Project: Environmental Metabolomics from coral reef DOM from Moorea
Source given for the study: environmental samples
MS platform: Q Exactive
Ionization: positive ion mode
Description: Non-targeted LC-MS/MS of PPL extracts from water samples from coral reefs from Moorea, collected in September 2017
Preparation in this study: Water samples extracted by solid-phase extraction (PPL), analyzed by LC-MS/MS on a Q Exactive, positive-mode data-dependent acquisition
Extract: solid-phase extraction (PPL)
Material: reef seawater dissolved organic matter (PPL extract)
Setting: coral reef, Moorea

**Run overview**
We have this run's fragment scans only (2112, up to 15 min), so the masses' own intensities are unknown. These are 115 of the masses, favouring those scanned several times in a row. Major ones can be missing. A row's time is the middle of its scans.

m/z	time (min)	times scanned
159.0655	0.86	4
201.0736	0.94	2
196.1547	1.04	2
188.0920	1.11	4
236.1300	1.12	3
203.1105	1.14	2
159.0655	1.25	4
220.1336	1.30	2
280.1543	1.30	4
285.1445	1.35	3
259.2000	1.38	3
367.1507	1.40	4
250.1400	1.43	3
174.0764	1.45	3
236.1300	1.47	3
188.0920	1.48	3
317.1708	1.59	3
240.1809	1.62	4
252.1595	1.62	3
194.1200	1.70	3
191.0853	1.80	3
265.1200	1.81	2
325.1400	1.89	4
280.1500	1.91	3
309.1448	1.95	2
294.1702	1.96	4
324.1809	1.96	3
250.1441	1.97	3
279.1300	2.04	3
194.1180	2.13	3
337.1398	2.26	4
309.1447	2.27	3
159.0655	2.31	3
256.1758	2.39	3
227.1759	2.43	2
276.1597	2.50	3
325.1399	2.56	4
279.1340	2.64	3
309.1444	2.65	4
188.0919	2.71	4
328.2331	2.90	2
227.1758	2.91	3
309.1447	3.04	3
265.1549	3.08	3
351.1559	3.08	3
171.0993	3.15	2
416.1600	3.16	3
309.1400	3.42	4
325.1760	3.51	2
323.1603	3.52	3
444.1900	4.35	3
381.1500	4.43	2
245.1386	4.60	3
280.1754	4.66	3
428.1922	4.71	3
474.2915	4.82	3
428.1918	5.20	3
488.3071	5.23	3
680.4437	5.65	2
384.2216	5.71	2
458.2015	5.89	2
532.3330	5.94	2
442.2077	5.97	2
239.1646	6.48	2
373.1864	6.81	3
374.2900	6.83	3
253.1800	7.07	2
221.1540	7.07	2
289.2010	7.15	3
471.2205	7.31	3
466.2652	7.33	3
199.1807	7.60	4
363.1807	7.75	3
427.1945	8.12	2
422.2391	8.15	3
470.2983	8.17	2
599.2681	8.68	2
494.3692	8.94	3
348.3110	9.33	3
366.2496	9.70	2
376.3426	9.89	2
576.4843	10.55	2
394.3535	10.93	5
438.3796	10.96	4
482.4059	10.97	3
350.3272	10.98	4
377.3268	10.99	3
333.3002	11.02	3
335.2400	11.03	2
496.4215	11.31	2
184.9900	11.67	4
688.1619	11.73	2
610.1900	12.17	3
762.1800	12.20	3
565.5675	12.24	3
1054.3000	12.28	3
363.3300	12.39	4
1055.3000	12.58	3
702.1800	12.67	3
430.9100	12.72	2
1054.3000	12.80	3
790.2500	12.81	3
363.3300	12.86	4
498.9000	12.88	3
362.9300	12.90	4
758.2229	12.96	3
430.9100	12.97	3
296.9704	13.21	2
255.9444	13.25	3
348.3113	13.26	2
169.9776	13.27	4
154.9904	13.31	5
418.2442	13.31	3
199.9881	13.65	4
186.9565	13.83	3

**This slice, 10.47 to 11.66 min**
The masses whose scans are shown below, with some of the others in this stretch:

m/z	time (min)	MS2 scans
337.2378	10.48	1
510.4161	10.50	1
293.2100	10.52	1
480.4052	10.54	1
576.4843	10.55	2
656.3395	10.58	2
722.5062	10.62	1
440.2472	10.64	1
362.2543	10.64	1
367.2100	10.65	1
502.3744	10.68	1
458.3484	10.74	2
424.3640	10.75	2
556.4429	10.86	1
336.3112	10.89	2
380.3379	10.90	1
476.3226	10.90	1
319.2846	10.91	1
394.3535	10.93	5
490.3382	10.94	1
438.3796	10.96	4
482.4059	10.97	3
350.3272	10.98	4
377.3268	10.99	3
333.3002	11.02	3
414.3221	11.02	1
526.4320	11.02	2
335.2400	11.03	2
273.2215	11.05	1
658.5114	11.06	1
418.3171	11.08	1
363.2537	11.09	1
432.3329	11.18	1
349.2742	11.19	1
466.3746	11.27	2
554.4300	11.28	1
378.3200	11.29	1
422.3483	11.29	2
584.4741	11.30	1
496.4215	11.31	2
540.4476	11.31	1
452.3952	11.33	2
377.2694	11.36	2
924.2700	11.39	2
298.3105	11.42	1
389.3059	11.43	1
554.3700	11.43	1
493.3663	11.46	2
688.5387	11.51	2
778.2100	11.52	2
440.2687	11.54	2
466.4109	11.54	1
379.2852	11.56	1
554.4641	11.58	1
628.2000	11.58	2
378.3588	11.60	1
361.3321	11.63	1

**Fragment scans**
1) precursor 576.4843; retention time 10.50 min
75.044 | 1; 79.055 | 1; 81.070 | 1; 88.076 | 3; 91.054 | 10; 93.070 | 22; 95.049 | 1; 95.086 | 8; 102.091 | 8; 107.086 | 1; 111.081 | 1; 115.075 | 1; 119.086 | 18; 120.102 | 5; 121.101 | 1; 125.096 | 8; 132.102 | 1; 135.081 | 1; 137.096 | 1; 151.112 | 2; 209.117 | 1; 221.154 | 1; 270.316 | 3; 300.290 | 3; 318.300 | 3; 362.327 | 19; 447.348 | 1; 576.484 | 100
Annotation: Precursor ion composition C32H66NO7+; no structure assigned.
Peak assignments: 75.044 C3H7O2+; 81.070 C6H9+; 91.054 C7H7+; 93.070 C7H9+; 95.086 C7H11+; 111.081 C7H11O+; 119.086 C9H11+; 125.096 C8H13O+; 137.096 C9H13O+; 151.112 C10H15O+; 209.117 C12H17O3+; 221.154 C14H21O2+; 270.316 C18H40N+; 300.290 C18H38NO2+; 318.300 C18H40NO3+; 362.327 C20H44NO4+; 576.484 C32H66NO7+ (precursor)

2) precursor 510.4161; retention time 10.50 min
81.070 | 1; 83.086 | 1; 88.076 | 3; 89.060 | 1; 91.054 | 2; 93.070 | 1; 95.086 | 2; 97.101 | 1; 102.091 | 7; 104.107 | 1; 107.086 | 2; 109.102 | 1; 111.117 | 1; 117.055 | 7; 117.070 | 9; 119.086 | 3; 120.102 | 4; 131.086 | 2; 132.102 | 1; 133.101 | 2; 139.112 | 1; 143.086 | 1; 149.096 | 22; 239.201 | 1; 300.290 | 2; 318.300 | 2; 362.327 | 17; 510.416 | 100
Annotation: Ion formula C30H56NO5+; adduct and structure open. Confidence 0.97.
Peak assignments: 81.070 C6H9+; 83.086 C6H11+; 88.076 C4H10NO+; 91.054 C7H7+; 93.070 C7H9+; 95.086 C7H11+; 97.101 C7H13+; 102.091 C5H12NO+; 104.107 C5H14NO+; 107.086 C8H11+; 109.102 C8H13+; 111.117 C8H15+; 117.055 C5H9O3+; 117.070 C9H9+; 119.086 C9H11+; 120.102 C5H14NO2+; 131.086 C10H11+; 132.102 C6H14NO2+; 133.101 C10H13+; 139.112 C9H15O+; 143.086 C11H11+; 149.096 C10H13O+; 239.201 C15H27O2+; 300.290 C18H38NO2+; 318.300 C18H40NO3+; 362.327 C20H44NO4+; 510.416 C30H56NO5+ (precursor)

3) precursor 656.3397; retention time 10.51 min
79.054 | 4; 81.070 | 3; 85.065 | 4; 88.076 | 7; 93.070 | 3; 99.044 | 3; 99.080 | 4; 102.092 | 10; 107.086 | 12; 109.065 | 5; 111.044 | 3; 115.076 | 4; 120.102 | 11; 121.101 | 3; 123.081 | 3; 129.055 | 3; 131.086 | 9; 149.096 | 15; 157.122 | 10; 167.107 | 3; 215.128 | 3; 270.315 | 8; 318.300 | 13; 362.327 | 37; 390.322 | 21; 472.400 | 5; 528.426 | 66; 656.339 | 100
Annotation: Small ions: 167.107 C10H15O2+, 157.122 C9H17O2+, 149.096 C10H13O+, 131.086 C10H11+, 123.081 C8H11O+, 121.101 C9H13+, 120.102 C5H14NO2+, 115.076 C6H11O2+, 109.065 C7H9O+, 107.086 C8H11+, 102.092 C5H12NO+, 99.080 C6H11O+, 93.070 C7H9+, 88.076 C4H10NO+, 85.065 C5H9O+, 79.054 C6H7+. No confident formula. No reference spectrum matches.

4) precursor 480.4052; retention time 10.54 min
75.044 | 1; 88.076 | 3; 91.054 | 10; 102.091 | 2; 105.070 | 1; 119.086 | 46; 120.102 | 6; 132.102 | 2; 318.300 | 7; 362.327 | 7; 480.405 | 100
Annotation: Ion formula C29H54NO4+; adduct and structure open. Confidence 0.97.
Peak assignments: 88.076 C4H10NO+; 91.054 C7H7+; 119.086 C9H11+; 120.102 C5H14NO2+; 132.102 C6H14NO2+; 318.300 C18H40NO3+; 362.327 C20H44NO4+; 480.405 C29H54NO4+ (precursor)

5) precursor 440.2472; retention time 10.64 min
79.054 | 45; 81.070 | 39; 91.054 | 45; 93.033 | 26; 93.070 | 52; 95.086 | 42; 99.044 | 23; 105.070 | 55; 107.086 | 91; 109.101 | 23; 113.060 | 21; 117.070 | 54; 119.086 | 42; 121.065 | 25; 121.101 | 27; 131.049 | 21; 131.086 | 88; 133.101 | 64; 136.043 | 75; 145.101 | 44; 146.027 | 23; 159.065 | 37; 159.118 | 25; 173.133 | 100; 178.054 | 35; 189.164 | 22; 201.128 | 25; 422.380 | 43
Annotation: Ion formula probably C23H38NO5S+. Confidence 0.85.
Candidates for C23H37NO5S [M+H]+, with the chance of each: LTE4, CCCCCC=CCC=CC=CC=CC(SCC(N)C(=O)O)C(O)CCCC(=O)O, p=32%; other, p=68%
Peak assignments: 79.054 C6H7+; 81.070 C6H9+; 91.054 C7H7+; 93.033 C6H5O+; 93.070 C7H9+; 95.086 C7H11+; 99.044 C5H7O2+; 105.070 C8H9+; 107.086 C8H11+; 109.101 C8H13+; 113.060 C6H9O2+; 117.070 C9H9+; 119.086 C9H11+; 121.065 C8H9O+; 121.101 C9H13+; 131.049 C9H7O+; 131.086 C10H11+; 133.101 C10H13+; 136.043 C4H10NO2S+; 145.101 C11H13+; 146.027 C5H8NO2S+; 159.065 C7H11O4+; 159.118 C12H15+; 173.133 C13H17+; 178.054 C6H12NO3S+; 189.164 C14H21+; 201.128 C14H17O+

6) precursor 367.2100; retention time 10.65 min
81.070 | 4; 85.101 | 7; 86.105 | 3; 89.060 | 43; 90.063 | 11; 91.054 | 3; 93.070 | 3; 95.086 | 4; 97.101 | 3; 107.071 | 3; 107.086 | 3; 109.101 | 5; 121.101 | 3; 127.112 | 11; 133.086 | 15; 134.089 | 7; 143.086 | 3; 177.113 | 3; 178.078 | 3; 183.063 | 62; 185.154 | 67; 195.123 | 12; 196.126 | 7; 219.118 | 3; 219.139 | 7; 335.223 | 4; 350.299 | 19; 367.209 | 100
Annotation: C18H32NaO6+; most likely C18H32O6 as [M+Na]+. No structure assigned. Confidence 0.90.
Peak assignments: 81.070 C6H9+; 85.101 C6H13+; 89.060 C4H9O2+; 91.054 C7H7+; 95.086 C7H11+; 97.101 C7H13+; 107.071 C4H11O3+; 107.086 C8H11+; 109.101 C8H13+; 121.101 C9H13+; 127.112 C8H15O+; 133.086 C6H13O3+; 143.086 C11H11+; 177.113 C8H17O4+; 183.063 C7H12NaO4+; 185.154 C11H21O2+; 195.123 C8H19O5+; 367.209 C18H32NaO6+ (precursor)

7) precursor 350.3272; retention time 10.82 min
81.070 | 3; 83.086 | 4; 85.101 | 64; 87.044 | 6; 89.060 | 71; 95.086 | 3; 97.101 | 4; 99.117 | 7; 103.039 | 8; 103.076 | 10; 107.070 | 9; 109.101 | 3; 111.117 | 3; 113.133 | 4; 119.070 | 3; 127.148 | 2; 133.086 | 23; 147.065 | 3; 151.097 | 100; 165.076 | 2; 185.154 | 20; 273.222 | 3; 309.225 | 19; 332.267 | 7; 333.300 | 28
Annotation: [M+NH4]+ of C19H40O4; a weak lead is 2-[2-(2-tridecoxyethoxy)ethoxy]ethanol, CCCCCCCCCCCCCOCCOCCOCCO or something close to it. Confidence 0.56.
Peak assignments: 85.101 C6H13+; 87.044 C4H7O2+; 99.117 C7H15+; 103.039 C4H7O3+; 103.076 C5H11O2+; 107.070 C4H11O3+; 151.097 C6H15O4+; 185.154 C11H21O2+; 333.300 C19H41O4+ (NH3 lost)

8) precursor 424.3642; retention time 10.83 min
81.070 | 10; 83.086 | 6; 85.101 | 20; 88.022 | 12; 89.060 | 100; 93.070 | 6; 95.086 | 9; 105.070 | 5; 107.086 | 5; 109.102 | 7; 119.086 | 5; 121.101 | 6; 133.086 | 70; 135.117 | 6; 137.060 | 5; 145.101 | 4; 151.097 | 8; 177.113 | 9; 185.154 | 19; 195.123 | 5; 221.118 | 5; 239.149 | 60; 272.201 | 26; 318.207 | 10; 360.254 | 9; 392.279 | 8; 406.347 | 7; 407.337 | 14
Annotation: Likely Laureth-5, CCCCCCCCCCCCOCCOCCOCCOCCOCCO or a close isomer (C22H46O6, [M+NH4]+). Confidence 0.76. Likely class: Organooxygen compounds.
Peak assignments: 81.070 C6H9+; 83.086 C6H11+; 85.101 C6H13+; 93.070 C7H9+; 95.086 C7H11+; 105.070 C8H9+; 107.086 C8H11+; 109.102 C8H13+; 119.086 C9H11+; 121.101 C9H13+; 135.117 C10H15+; 137.060 C8H9O2+; 145.101 C11H13+; 151.097 C6H15O4+; 185.154 C11H21O2+; 195.123 C8H19O5+; 239.149 C10H23O6+; 407.337 C22H47O6+ (NH3 lost)

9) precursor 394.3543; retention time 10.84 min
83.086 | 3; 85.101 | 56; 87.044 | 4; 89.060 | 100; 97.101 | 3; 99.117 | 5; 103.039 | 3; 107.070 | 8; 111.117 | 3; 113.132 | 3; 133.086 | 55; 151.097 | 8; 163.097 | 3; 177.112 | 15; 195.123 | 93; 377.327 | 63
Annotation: Neutral losses: NH3 to 377.327. Small ions: 151.097 C6H15O4+, 133.086 C6H13O3+, 107.070 C4H11O3+, 89.060 C4H9O2+, 85.101 C6H13+. Possible markers: 133.086 (polyethylene glycol unit), 89.060 (polyethylene glycol unit). No confident formula. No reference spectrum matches.

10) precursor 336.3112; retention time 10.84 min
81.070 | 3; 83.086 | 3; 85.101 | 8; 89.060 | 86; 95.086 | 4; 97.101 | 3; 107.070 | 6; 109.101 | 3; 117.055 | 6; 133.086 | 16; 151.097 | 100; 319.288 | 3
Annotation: Likely Triethylene Glycol Monododecyl Ether, CCCCCCCCCCCCOCCOCCOCCO or a close isomer (C18H38O4, [M+NH4]+). Confidence 0.71.
Peak assignments: 85.101 C6H13+; 95.086 C7H11+; 107.070 C4H11O3+; 117.055 C5H9O3+; 151.097 C6H15O4+

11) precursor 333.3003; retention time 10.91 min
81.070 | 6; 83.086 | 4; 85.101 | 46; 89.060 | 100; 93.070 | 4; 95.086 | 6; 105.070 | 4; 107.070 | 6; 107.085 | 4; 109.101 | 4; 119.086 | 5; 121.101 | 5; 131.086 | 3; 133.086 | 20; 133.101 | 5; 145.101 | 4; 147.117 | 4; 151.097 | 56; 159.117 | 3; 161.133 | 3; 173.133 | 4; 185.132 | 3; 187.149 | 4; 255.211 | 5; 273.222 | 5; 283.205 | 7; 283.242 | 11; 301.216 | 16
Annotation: Elutes with scan 7, and the two masses fit one molecule, C19H40O4, as [M+NH4]+ there and [M+H]+ here. [M+H]+ of C19H40O4; a weak lead is 2-[2-(2-tridecoxyethoxy)ethoxy]ethanol, CCCCCCCCCCCCCOCCOCCOCCO or something close to it. Confidence 0.51. Likely class: Organooxygen compounds.
Candidates for C19H40O4 [M+H]+, with the chance of each: 2-[2-(2-tridecoxyethoxy)ethoxy]ethanol, CCCCCCCCCCCCCOCCOCCOCCO, p=18%; other, p=82%
Peak assignments: 81.070 C6H9+; 83.086 C6H11+; 85.101 C6H13+; 95.086 C7H11+; 107.070 C4H11O3+; 107.085 C8H11+; 109.101 C8H13+; 119.086 C9H11+; 121.101 C9H13+; 133.101 C10H13+; 151.097 C6H15O4+

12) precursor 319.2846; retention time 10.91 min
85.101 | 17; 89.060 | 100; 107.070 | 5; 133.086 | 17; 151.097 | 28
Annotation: Appears at about the same time as scan 10, and together they fit one molecule, C18H38O4, as [M+NH4]+ there and [M+H]+ here. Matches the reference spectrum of Triethylene Glycol Monododecyl Ether. Formula C18H38O4, ion [M+H]+, structure C(COCCOCCO)OCCCCCCCCCCCC. Chain, branch and double-bond positions are not determined.
Peak assignments: 85.101 C6H13+; 107.070 C4H11O3+; 151.097 C6H15O4+

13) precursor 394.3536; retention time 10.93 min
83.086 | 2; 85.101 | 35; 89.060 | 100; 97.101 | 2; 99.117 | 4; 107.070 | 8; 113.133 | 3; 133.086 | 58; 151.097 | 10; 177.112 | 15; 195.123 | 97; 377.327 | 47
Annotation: Neutral losses: NH3 to 377.327. Small ions: 151.097 C6H15O4+, 133.086 C6H13O3+, 107.070 C4H11O3+, 89.060 C4H9O2+, 85.101 C6H13+. Possible markers: 133.086 (polyethylene glycol unit), 89.060 (polyethylene glycol unit). No confident formula. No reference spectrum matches.

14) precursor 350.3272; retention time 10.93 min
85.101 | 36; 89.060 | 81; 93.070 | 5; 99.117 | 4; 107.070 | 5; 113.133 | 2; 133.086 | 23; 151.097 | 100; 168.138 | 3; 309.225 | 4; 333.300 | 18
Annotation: [M+NH4]+ of C19H40O4; a weak lead is 2-[2-(2-tridecoxyethoxy)ethoxy]ethanol, CCCCCCCCCCCCCOCCOCCOCCO or something close to it. Confidence 0.57.
Peak assignments: 85.101 C6H13+; 93.070 C7H9+; 107.070 C4H11O3+; 151.097 C6H15O4+; 333.300 C19H41O4+ (NH3 lost)

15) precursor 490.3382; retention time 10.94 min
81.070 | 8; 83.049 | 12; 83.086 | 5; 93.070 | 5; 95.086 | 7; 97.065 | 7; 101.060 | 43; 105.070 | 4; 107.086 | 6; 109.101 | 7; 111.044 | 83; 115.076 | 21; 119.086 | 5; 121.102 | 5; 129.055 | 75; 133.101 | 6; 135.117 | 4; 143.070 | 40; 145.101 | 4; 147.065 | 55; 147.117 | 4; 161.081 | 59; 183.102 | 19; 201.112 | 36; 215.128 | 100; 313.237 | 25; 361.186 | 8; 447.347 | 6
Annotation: C25H48NO8+; most likely C25H44O8 as [M+NH4]+. No structure assigned. Confidence 0.97.
Peak assignments: 81.070 C6H9+; 83.049 C5H7O+; 83.086 C6H11+; 93.070 C7H9+; 95.086 C7H11+; 97.065 C6H9O+; 101.060 C5H9O2+; 105.070 C8H9+; 107.086 C8H11+; 109.101 C8H13+; 111.044 C6H7O2+; 115.076 C6H11O2+; 119.086 C9H11+; 121.102 C9H13+; 129.055 C6H9O3+; 133.101 C10H13+; 135.117 C10H15+; 143.070 C7H11O3+; 145.101 C11H13+; 147.065 C6H11O4+; 147.117 C11H15+; 161.081 C7H13O4+; 183.102 C10H15O3+; 201.112 C10H17O4+; 215.128 C11H19O4+; 313.237 C18H33O4+; 361.186 C17H29O8+

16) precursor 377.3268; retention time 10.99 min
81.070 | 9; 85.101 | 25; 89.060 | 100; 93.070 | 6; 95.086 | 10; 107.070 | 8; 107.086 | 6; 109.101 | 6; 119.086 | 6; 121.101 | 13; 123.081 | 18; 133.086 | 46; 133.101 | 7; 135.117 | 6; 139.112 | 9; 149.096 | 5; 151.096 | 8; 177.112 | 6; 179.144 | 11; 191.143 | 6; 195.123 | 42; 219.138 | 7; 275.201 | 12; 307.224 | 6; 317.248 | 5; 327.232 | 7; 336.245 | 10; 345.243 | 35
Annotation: [M+H]+ of C21H44O5; a weak lead is 2-[2-[2-(2-tridecoxyethoxy)ethoxy]ethoxy]ethanol, CCCCCCCCCCCCCOCCOCCOCCOCCO or something close to it. Confidence 0.57.
Peak assignments: 81.070 C6H9+; 85.101 C6H13+; 93.070 C7H9+; 95.086 C7H11+; 107.070 C4H11O3+; 107.086 C8H11+; 109.101 C8H13+; 119.086 C9H11+; 121.101 C9H13+; 123.081 C8H11O+; 133.101 C10H13+; 135.117 C10H15+; 139.112 C9H15O+; 149.096 C10H13O+; 151.096 C6H15O4+; 179.144 C12H19O+; 191.143 C13H19O+; 195.123 C8H19O5+

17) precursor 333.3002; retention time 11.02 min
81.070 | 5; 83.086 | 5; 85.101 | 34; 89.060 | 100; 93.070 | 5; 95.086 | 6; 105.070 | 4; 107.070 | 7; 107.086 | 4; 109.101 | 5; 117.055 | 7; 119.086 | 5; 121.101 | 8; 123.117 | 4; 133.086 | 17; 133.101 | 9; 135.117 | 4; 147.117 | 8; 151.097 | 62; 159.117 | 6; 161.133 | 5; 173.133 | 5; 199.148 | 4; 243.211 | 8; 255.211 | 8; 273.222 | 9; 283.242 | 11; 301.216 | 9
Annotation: Elutes with scan 7, and the two masses fit one molecule, C19H40O4, as [M+NH4]+ there and [M+H]+ here. [M+H]+ of C19H40O4; a weak lead is 2-[2-(2-tridecoxyethoxy)ethoxy]ethanol, CCCCCCCCCCCCCOCCOCCOCCO or something close to it. Confidence 0.51.
Candidates for C19H40O4 [M+H]+, with the chance of each: 2-[2-(2-tridecoxyethoxy)ethoxy]ethanol, CCCCCCCCCCCCCOCCOCCOCCO, p=18%; other, p=82%
Peak assignments: 81.070 C6H9+; 83.086 C6H11+; 85.101 C6H13+; 93.070 C7H9+; 95.086 C7H11+; 105.070 C8H9+; 107.070 C4H11O3+; 109.101 C8H13+; 117.055 C5H9O3+; 119.086 C9H11+; 121.101 C9H13+; 133.101 C10H13+; 135.117 C10H15+; 147.117 C11H15+; 151.097 C6H15O4+; 161.133 C12H17+

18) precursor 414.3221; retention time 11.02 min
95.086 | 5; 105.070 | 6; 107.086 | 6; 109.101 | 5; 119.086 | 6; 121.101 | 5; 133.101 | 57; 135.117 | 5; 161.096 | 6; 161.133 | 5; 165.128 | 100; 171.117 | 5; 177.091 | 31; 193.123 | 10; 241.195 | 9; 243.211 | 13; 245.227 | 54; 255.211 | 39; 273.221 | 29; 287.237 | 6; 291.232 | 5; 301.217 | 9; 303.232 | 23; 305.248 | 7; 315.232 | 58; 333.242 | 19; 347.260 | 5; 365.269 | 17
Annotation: Ion formula probably C23H44NO5+. Confidence 0.56.
Peak assignments: 95.086 C7H11+; 105.070 C8H9+; 107.086 C8H11+; 109.101 C8H13+; 119.086 C9H11+; 121.101 C9H13+; 133.101 C10H13+; 135.117 C10H15+; 161.096 C11H13O+; 161.133 C12H17+; 165.128 C11H17O+; 171.117 C13H15+; 177.091 C11H13O2+; 193.123 C12H17O2+; 287.237 C20H31O+; 301.217 C20H29O2+; 303.232 C20H31O2+; 305.248 C20H33O2+; 315.232 C21H31O2+; 333.242 C21H33O3+; 365.269 C22H37O4+

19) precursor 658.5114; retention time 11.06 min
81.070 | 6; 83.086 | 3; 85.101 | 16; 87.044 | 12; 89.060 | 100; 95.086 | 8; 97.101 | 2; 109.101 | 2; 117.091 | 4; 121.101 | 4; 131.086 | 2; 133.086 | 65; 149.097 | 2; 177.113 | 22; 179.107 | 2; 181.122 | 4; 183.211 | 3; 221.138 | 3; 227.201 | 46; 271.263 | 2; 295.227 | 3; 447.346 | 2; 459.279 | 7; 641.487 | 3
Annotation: C33H72NO11+; most likely C33H68O11 as [M+NH4]+. No structure assigned. Confidence 0.98.
Candidates for C33H68O11 [M+NH4]+, with the chance of each: C13-Alcohol-10-ethoxylate, CCCCCCCCCCCCCOCCOCCOCCOCCOCCOCCOCCOCCOCCOCCO, p=43%; CC(C)CCCCCCCCCCOCCOCCOCCOCCOCCOCCOCCOCCOCCOCCO, p=5%; other, p=52%
Peak assignments: 81.070 C6H9+; 85.101 C6H13+; 87.044 C4H7O2+; 89.060 C4H9O2+; 95.086 C7H11+; 133.086 C6H13O3+; 177.113 C8H17O4+; 227.201 C14H27O2+; 459.279 C20H43O11+

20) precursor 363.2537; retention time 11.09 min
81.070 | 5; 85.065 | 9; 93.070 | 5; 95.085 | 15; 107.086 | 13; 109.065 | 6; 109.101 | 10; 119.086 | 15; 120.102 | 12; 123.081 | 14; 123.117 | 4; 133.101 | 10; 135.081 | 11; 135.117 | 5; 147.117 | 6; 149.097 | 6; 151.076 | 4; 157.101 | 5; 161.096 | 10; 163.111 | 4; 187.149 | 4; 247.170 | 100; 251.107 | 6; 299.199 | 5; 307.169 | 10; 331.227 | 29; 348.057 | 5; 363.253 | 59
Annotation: Ion formula C22H35O4+; adduct and structure open. Confidence 0.98.
Peak assignments: 81.070 C6H9+; 85.065 C5H9O+; 93.070 C7H9+; 95.085 C7H11+; 107.086 C8H11+; 109.065 C7H9O+; 109.101 C8H13+; 119.086 C9H11+; 123.081 C8H11O+; 123.117 C9H15+; 133.101 C10H13+; 135.081 C9H11O+; 135.117 C10H15+; 147.117 C11H15+; 149.097 C10H13O+; 151.076 C9H11O2+; 157.101 C12H13+; 161.096 C11H13O+; 163.111 C11H15O+; 187.149 C14H19+; 247.170 C16H23O2+; 331.227 C21H31O3+ (CH4O lost); 363.253 C22H35O4+ (precursor)

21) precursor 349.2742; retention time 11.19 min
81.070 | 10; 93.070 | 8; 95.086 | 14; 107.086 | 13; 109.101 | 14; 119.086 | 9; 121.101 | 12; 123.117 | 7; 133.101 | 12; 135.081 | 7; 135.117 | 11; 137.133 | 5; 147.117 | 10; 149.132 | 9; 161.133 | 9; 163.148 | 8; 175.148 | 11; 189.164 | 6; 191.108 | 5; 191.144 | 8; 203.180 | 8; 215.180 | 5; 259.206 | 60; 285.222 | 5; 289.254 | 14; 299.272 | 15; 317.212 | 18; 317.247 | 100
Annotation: Ion formula C22H37O3+; adduct and structure open. Confidence 1.00.
Peak assignments: 81.070 C6H9+; 93.070 C7H9+; 95.086 C7H11+; 107.086 C8H11+; 109.101 C8H13+; 119.086 C9H11+; 121.101 C9H13+; 123.117 C9H15+; 133.101 C10H13+; 135.081 C9H11O+; 135.117 C10H15+; 137.133 C10H17+; 147.117 C11H15+; 149.132 C11H17+; 161.133 C12H17+; 163.148 C12H19+; 175.148 C13H19+; 189.164 C14H21+; 191.108 C12H15O2+; 191.144 C13H19O+; 203.180 C15H23+; 215.180 C16H23+; 259.206 C18H27O+ (C4H10O2 lost); 285.222 C20H29O+; 289.254 C20H33O+ (C2H4O2 lost); 317.247 C21H33O2+ (CH4O lost)

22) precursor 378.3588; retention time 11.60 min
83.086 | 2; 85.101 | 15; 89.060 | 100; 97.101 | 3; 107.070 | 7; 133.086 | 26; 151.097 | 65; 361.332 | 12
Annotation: [M+NH4]+ of C21H44O4; a weak lead is 2-[2-(2-pentadecoxyethoxy)ethoxy]ethanol, CCCCCCCCCCCCCCCOCCOCCOCCO or something close to it. Confidence 0.66.
Peak assignments: 85.101 C6H13+; 107.070 C4H11O3+; 151.097 C6H15O4+; 361.332 C21H45O4+ (NH3 lost)

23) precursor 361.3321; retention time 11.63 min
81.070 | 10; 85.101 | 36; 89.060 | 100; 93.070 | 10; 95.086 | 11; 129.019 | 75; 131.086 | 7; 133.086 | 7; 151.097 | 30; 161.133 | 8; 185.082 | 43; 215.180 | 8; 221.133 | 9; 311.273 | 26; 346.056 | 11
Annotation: Comes out with scan 22, and together they fit one molecule, C21H44O4, as [M+NH4]+ there and [M+H]+ here. So this ion is probably C21H45O4+.
Candidates for C21H44O4 [M+H]+, with the chance of each: 2-[2-(2-pentadecoxyethoxy)ethoxy]ethanol, CCCCCCCCCCCCCCCOCCOCCOCCO, p=43%; other, p=57%
Peak assignments: 81.070 C6H9+; 85.101 C6H13+; 93.070 C7H9+; 95.086 C7H11+; 151.097 C6H15O4+; 161.133 C12H17+

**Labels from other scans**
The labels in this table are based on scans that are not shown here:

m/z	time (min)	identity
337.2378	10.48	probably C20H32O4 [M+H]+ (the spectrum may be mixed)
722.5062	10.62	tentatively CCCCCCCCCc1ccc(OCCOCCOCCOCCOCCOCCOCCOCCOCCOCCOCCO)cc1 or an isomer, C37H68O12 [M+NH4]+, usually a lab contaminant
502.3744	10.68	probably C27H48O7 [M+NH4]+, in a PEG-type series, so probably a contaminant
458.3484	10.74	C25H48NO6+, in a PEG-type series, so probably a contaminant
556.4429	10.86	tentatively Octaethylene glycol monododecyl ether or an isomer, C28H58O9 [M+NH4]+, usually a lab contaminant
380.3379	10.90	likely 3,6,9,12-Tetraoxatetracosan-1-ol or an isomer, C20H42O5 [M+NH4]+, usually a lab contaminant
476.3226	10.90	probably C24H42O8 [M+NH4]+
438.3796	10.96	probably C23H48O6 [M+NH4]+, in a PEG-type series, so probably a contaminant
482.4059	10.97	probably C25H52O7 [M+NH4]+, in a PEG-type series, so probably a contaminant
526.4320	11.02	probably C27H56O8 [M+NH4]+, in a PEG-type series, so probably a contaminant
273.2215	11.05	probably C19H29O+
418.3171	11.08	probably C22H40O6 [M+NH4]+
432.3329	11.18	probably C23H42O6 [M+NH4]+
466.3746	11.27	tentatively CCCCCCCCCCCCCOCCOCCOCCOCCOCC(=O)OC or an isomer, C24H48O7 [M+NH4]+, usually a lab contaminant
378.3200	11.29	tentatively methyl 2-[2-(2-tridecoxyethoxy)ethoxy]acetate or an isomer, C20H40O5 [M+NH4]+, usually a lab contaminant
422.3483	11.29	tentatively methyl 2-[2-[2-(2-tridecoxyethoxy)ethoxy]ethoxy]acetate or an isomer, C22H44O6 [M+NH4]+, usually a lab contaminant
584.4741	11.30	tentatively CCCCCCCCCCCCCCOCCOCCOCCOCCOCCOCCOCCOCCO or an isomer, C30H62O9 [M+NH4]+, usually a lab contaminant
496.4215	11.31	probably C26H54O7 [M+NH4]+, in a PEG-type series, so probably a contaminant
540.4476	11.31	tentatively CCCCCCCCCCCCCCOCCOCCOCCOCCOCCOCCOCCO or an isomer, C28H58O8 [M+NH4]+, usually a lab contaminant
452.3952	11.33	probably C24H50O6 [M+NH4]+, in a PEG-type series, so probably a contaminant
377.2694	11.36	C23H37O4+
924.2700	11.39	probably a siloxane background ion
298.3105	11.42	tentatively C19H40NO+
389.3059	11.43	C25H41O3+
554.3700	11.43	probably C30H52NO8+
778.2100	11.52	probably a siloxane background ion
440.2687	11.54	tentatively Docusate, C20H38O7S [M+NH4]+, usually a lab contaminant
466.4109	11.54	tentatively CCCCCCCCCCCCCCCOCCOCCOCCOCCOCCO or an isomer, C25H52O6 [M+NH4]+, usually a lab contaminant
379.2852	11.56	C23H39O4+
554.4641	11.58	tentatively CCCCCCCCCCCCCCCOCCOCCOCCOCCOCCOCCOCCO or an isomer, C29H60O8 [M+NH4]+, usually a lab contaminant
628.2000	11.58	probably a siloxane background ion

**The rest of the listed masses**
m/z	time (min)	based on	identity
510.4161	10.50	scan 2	C30H56NO5+
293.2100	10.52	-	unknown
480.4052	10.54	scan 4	C29H54NO4+
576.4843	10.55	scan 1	C32H66NO7+
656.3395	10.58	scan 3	unknown
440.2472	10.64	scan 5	tentatively C23H38NO5S+
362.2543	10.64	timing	probably [M+NH4]+ of the molecule that gives 367.2100 (C18H32O6)
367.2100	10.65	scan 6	probably C18H32O6 [M+Na]+
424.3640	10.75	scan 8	likely Laureth-5 or an isomer, C22H46O6 [M+NH4]+, usually a lab contaminant
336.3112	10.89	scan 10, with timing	probably [M+NH4]+ of the molecule that gives 319.2846 (putatively Triethylene Glycol Monododecyl Ether or an isomer), usually a lab contaminant
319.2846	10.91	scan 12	putatively Triethylene Glycol Monododecyl Ether or an isomer, C18H38O4 [M+H]+, usually a lab contaminant
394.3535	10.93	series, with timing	probably [M+NH4]+ of the molecule that gives 377.3268 (C21H44O5), usually a lab contaminant
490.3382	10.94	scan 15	probably C25H44O8 [M+NH4]+
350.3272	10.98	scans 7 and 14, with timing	probably [M+NH4]+ of the molecule that gives 333.3002 (tentatively 2-[2-(2-tridecoxyethoxy)ethoxy]ethanol or an isomer), usually a lab contaminant
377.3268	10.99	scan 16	tentatively 2-[2-[2-(2-tridecoxyethoxy)ethoxy]ethoxy]ethanol or an isomer, C21H44O5 [M+H]+, usually a lab contaminant
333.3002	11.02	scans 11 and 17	tentatively 2-[2-(2-tridecoxyethoxy)ethoxy]ethanol or an isomer, C19H40O4 [M+H]+, usually a lab contaminant
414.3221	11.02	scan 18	tentatively C23H44NO5+, in a PEG-type series, so probably a contaminant
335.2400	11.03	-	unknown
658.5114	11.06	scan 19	probably C33H68O11 [M+NH4]+
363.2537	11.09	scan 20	C22H35O4+
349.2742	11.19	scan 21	C22H37O3+
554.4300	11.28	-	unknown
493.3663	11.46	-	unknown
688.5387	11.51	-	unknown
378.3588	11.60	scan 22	tentatively 2-[2-(2-pentadecoxyethoxy)ethoxy]ethanol or an isomer, C21H44O4 [M+NH4]+, usually a lab contaminant
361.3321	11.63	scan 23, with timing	probably [M+H]+ of the molecule that gives 378.3588 (tentatively 2-[2-(2-pentadecoxyethoxy)ethoxy]ethanol or an isomer), usually a lab contaminant

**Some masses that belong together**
- At 10.65 min, 2 masses probably come from one molecule, C18H32O6: 367.2100 [M+Na]+ and 362.2543 [M+NH4]+.
- At 10.91 min, 2 masses probably come from one molecule, putatively Triethylene Glycol Monododecyl Ether or an isomer (C18H38O4), usually a lab contaminant: 319.2846 [M+H]+ and 336.3112 [M+NH4]+.
- At 10.99 min, 2 masses probably come from one molecule, tentatively 2-[2-[2-(2-tridecoxyethoxy)ethoxy]ethoxy]ethanol or an isomer (C21H44O5), usually a lab contaminant: 377.3268 [M+H]+ and 394.3535 [M+NH4]+.
- At 11.02 min, 2 masses probably come from one molecule, tentatively 2-[2-(2-tridecoxyethoxy)ethoxy]ethanol or an isomer (C19H40O4), usually a lab contaminant: 333.3002 [M+H]+ and 350.3272 [M+NH4]+.
- At 11.60 min, 2 masses probably come from one molecule, tentatively 2-[2-(2-pentadecoxyethoxy)ethoxy]ethanol or an isomer (C21H44O4), usually a lab contaminant: 378.3588 [M+NH4]+ and 361.3321 [M+H]+.